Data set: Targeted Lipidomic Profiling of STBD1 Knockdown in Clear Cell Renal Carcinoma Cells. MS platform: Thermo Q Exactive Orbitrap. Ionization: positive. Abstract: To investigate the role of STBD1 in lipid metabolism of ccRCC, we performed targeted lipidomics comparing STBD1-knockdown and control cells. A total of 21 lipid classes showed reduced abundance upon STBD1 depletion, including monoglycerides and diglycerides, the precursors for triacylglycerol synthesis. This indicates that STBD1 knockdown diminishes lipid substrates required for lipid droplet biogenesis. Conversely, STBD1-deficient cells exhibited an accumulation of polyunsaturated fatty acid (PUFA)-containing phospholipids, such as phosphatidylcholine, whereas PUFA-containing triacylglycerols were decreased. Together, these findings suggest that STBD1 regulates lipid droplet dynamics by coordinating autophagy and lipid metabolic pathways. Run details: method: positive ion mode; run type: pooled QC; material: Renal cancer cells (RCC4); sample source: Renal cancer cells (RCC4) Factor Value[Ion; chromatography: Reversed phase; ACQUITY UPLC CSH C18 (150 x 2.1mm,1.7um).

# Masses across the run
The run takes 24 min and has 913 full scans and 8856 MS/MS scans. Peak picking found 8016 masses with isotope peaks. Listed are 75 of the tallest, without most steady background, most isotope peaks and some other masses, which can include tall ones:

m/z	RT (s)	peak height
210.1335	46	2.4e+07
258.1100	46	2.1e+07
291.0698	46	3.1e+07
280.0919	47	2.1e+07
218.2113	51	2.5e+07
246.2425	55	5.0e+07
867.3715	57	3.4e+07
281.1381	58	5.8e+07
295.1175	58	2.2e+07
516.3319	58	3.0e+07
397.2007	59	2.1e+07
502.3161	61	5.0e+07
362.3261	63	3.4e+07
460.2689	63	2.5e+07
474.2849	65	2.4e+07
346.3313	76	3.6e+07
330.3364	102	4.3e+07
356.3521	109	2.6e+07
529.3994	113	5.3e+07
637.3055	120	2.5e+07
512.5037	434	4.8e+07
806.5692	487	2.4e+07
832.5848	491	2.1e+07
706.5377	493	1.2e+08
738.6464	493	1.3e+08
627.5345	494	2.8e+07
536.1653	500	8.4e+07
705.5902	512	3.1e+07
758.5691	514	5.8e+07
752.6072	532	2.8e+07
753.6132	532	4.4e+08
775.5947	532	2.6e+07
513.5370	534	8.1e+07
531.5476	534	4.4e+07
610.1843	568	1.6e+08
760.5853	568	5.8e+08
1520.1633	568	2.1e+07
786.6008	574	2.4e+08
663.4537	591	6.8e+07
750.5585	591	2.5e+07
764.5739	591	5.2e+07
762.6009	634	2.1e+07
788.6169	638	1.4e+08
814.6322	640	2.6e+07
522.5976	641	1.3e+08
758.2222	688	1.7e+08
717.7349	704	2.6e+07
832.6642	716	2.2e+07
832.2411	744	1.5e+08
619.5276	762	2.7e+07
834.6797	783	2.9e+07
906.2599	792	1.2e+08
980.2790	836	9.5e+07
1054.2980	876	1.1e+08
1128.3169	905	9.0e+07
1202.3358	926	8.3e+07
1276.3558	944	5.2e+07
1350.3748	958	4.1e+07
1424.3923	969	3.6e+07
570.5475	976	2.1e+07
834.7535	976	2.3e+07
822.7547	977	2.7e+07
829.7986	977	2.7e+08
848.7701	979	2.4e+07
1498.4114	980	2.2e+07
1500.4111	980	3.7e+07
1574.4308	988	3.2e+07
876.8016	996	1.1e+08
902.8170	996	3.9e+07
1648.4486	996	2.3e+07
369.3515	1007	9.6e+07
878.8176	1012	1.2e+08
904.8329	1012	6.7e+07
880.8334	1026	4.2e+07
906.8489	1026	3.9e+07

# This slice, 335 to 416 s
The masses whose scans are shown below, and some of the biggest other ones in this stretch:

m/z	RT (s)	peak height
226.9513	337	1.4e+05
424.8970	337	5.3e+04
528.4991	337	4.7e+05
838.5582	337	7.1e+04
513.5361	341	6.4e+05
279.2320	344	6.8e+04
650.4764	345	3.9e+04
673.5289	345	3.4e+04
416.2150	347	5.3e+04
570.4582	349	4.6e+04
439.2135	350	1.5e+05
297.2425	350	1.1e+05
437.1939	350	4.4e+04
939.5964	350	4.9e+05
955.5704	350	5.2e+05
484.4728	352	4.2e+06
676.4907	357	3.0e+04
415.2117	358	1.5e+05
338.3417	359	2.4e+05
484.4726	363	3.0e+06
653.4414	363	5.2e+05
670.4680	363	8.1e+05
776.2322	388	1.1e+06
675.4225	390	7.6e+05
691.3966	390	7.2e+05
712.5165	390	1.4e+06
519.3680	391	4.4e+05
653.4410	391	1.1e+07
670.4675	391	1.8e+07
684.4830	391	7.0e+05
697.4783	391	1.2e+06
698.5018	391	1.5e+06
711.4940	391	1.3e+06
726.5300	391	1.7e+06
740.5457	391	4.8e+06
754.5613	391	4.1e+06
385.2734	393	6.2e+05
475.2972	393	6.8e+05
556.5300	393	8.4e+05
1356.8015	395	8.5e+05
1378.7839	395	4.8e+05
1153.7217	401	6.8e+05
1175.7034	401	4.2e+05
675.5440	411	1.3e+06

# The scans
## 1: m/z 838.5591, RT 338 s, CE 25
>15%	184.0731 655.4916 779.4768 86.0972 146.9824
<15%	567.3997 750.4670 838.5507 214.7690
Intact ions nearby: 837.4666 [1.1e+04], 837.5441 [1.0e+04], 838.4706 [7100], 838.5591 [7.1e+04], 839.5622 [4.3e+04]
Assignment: Ion formula C46H81NO10P+; adduct and structure open.
Fragment ions: 86.0972 = C5H12N+

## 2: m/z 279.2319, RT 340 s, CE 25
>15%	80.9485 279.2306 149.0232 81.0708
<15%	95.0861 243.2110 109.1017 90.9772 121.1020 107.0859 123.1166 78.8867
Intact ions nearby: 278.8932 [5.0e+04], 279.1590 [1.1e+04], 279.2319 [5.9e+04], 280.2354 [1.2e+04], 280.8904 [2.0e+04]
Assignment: Ion formula C18H31O2+; adduct and structure open. The spectrum may be mixed.

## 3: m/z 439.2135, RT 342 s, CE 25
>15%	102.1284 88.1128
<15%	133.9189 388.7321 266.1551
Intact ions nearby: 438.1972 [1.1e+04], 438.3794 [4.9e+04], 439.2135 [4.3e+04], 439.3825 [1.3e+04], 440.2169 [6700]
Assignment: By mass alone: 102.1284 C6H16N+, 88.1128 C5H14N+. Ranked ion formulas (unconfirmed): C27H27N4O2+, score 0.12.

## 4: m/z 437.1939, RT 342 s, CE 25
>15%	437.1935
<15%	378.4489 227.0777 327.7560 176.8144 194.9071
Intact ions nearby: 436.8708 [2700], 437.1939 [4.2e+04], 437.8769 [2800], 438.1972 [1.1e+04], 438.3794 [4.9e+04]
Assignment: Best ion formula, uncertain: C24H30NaO6+. Another ion of the same compound would help confirm this.

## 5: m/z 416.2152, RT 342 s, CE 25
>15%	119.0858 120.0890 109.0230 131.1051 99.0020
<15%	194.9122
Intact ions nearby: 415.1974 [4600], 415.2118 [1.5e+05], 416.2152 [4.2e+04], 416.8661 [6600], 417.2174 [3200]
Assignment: Ion formula C24H31O6+; adduct and structure open. The selected precursor is its M+1 isotope peak.

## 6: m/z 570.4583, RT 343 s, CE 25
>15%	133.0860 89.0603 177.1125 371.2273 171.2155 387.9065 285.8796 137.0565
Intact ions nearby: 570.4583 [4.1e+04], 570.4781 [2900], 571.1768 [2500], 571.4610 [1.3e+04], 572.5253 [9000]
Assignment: Ion C29H64NO9+, likely [M+NH4]+ of C29H60O9; structure open.
Ranked candidates for C29H60O9 [M+NH4]+: CCCCCCCCCCCC(C)OCCOCCOCCOCCOCCOCCOCCOCCO: 0.26; CCCCCCCCCCCCCOCCOCCOCCOCCOCCOCCOCCOCCO: 0.14; CCCCCCCCCCC(CC)OCCOCCOCCOCCOCCOCCOCCOCCO (in silico): 0.04; CCCCCCC(CCCCCC)OCCOCCOCCOCCOCCOCCOCCOCCO (in silico): 0.03; none of these: 0.53
Fragment ions: 177.1125 = C8H17O4+; 133.0860 = C6H13O3+; 89.0603 = C4H9O2+

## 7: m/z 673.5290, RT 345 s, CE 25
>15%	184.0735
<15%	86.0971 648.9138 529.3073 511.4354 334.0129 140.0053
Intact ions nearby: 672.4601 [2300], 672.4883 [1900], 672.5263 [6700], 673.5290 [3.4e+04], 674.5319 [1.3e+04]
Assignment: sphingomyelin; SM 32:2;O2; C37H73N2O6P; [M+H]+.
Fragment ions: 184.0735 = C5H15NO4P+; 86.0971 = C5H12N+

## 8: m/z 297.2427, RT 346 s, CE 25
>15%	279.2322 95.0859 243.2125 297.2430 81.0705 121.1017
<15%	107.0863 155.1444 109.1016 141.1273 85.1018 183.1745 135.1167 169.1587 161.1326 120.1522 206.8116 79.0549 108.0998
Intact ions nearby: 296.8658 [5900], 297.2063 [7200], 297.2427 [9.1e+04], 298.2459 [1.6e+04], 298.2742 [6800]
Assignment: Ion formula C18H33O3+; adduct and structure open.
Fragment ions: 297.2430 = C18H33O3+ (precursor); 279.2322 = C18H31O2+ (loss of H2O); 243.2125 = C18H27+ (loss of 3 H2O); 183.1745 = C12H23O+ (loss of C6H10O2); 169.1587 = C11H21O+ (loss of C7H12O2); 161.1326 = C12H17+; 155.1444 = C10H19O+ (loss of C8H14O2); 141.1273 = C9H17O+ (loss of C9H16O2); 135.1167 = C10H15+ (loss of C8H18O3); 121.1017 = C9H13+ (loss of C9H20O3); 109.1016 = C8H13+ (loss of C10H20O3); 107.0863 = C8H11+ (loss of C10H22O3); 95.0859 = C7H11+; 85.1018 = C6H13+; 81.0705 = C6H9+; 79.0549 = C6H7+

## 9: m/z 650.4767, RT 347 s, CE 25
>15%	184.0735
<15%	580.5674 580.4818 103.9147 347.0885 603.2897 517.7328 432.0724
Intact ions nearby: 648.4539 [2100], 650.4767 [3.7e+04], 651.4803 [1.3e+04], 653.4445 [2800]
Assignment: Level 3: PC 26:0 | C34H68NO8P | [M+H]+.
Fragment ions: 184.0735 = C5H15NO4P+

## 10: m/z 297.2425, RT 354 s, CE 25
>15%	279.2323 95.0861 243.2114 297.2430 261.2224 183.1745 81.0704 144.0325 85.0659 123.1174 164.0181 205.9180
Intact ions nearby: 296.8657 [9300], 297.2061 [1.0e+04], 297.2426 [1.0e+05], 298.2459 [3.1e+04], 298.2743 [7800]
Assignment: Ion formula C18H33O3+; adduct and structure open.
Fragment ions: 297.2430 = C18H33O3+ (precursor); 279.2323 = C18H31O2+ (loss of H2O); 261.2224 = C18H29O+ (loss of 2 H2O); 243.2114 = C18H27+ (loss of 3 H2O); 183.1745 = C12H23O+ (loss of C6H10O2); 123.1174 = C9H15+ (loss of C9H18O3); 95.0861 = C7H11+; 85.0659 = C5H9O+; 81.0704 = C6H9+

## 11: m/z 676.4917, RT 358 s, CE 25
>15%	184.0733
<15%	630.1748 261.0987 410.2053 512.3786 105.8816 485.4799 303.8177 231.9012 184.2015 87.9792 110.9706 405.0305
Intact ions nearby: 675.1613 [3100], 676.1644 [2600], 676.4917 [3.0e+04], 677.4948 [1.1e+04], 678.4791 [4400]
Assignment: [M+H]+ of PC 28:1, C36H70NO8P (rule-based lipid annotation).
Fragment ions: 184.0733 = C5H15NO4P+

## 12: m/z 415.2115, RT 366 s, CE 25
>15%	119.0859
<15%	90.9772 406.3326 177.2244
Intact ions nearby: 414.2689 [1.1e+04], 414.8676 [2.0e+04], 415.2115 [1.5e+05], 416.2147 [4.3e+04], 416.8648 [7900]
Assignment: Ion formula C24H31O6+; adduct and structure open.
Fragment ions: 119.0859 = C9H11+

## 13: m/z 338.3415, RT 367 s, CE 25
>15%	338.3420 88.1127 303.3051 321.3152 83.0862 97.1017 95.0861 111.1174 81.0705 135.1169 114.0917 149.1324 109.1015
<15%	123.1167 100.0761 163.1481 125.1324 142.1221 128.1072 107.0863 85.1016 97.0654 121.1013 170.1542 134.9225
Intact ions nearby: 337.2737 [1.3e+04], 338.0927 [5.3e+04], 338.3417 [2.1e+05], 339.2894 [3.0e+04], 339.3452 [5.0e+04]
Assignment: Ion C22H44NO+, likely [M+H]+ of C22H43NO; structure open.
Fragment ions: 338.3420 = C22H44NO+ (precursor); 303.3051 = C22H39+ (loss of H2O + NH3); 170.1542 = C10H20NO+ (loss of C12H24); 163.1481 = C12H19+; 149.1324 = C11H17+; 135.1169 = C10H15+; 128.1072 = C7H14NO+; 125.1324 = C9H17+; 123.1167 = C9H15+; 121.1013 = C9H13+; 114.0917 = C6H12NO+; 111.1174 = C8H15+; 109.1015 = C8H13+; 107.0863 = C8H11+; 100.0761 = C5H10NO+; 97.1017 = C7H13+; 97.0654 = C6H9O+; 95.0861 = C7H11+; 88.1127 = C5H14N+; 85.1016 = C6H13+; 83.0862 = C6H11+; 81.0705 = C6H9+

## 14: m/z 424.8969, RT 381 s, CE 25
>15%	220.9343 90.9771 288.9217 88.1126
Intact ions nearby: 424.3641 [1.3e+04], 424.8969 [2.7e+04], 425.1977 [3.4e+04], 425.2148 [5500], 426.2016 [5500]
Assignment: Reads as inorganic or metal-containing ion. The spectrum may be mixed.

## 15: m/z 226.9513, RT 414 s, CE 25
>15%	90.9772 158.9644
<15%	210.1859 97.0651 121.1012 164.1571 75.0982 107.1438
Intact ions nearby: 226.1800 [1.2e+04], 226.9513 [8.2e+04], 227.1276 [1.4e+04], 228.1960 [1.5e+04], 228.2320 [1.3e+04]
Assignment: Reads as salt cluster ion.

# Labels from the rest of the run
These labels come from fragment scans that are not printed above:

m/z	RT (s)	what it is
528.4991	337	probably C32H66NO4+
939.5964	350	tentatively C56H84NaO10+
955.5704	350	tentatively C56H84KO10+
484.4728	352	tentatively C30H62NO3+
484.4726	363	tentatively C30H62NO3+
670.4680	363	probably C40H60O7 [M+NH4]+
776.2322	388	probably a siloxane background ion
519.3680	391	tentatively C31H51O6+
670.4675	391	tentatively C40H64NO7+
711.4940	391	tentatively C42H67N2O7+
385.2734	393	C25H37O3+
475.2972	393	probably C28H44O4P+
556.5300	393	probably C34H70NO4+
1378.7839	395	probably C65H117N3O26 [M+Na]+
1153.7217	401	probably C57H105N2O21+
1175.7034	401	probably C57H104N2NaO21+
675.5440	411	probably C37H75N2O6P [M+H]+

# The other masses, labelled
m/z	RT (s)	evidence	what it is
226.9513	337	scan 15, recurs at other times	probably a salt cluster ion (perhaps background, or a peak's tail)
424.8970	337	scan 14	probably an inorganic or metal-containing ion
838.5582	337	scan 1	C46H81NO10P+
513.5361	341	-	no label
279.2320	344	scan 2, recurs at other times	probably C18H31O2+ (the spectrum may be mixed) (perhaps background, or a peak's tail)
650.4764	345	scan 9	PC 26:0, C34H68NO8P [M+H]+
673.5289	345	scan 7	SM 32:2;O2, C37H73N2O6P [M+H]+
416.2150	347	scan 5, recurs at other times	perhaps an isotope peak of C24H31O6+ (perhaps background, or a peak's tail)
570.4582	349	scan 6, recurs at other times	probably C29H60O9 [M+NH4]+ (perhaps background, or a peak's tail)
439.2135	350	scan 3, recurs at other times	no label (perhaps background, or a peak's tail)
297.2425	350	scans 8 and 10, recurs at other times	C18H33O3+ (perhaps background, or a peak's tail)
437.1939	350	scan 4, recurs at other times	tentatively C24H30NaO6+ (perhaps background, or a peak's tail)
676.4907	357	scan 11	PC 28:1, C36H70NO8P [M+H]+
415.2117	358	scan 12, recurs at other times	C24H31O6+ (perhaps background, or a peak's tail)
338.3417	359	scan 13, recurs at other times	probably C22H43NO [M+H]+ (perhaps background, or a peak's tail)
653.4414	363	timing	probably [M+H]+ of the molecule that gives 670.4680 (C40H60O7)
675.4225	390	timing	probably [M+Na]+ of the molecule that gives 670.4675 (tentatively C40H60O7)
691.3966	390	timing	probably [M+K]+ of the molecule that gives 670.4675 (tentatively C40H60O7)
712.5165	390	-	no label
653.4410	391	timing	probably [M+H]+ of the molecule that gives 670.4675 (tentatively C40H60O7)
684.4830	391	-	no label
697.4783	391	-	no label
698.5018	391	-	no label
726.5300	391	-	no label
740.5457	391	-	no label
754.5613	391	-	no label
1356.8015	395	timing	probably [M+H]+ of the molecule that gives 1378.7839 (C65H117N3O26)

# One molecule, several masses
- At 363 s, 2 masses probably come from one molecule, C40H60O7: 670.4680 [M+NH4]+ and 653.4414 [M+H]+.
- At 391 s, 4 masses probably come from one molecule, C40H60O7: 670.4675 [M+NH4]+, 653.4410 [M+H]+, 675.4225 [M+Na]+ and 691.3966 [M+K]+.
- At 395 s, 2 masses probably come from one molecule, C65H117N3O26: 1378.7839 [M+Na]+ and 1356.8015 [M+H]+.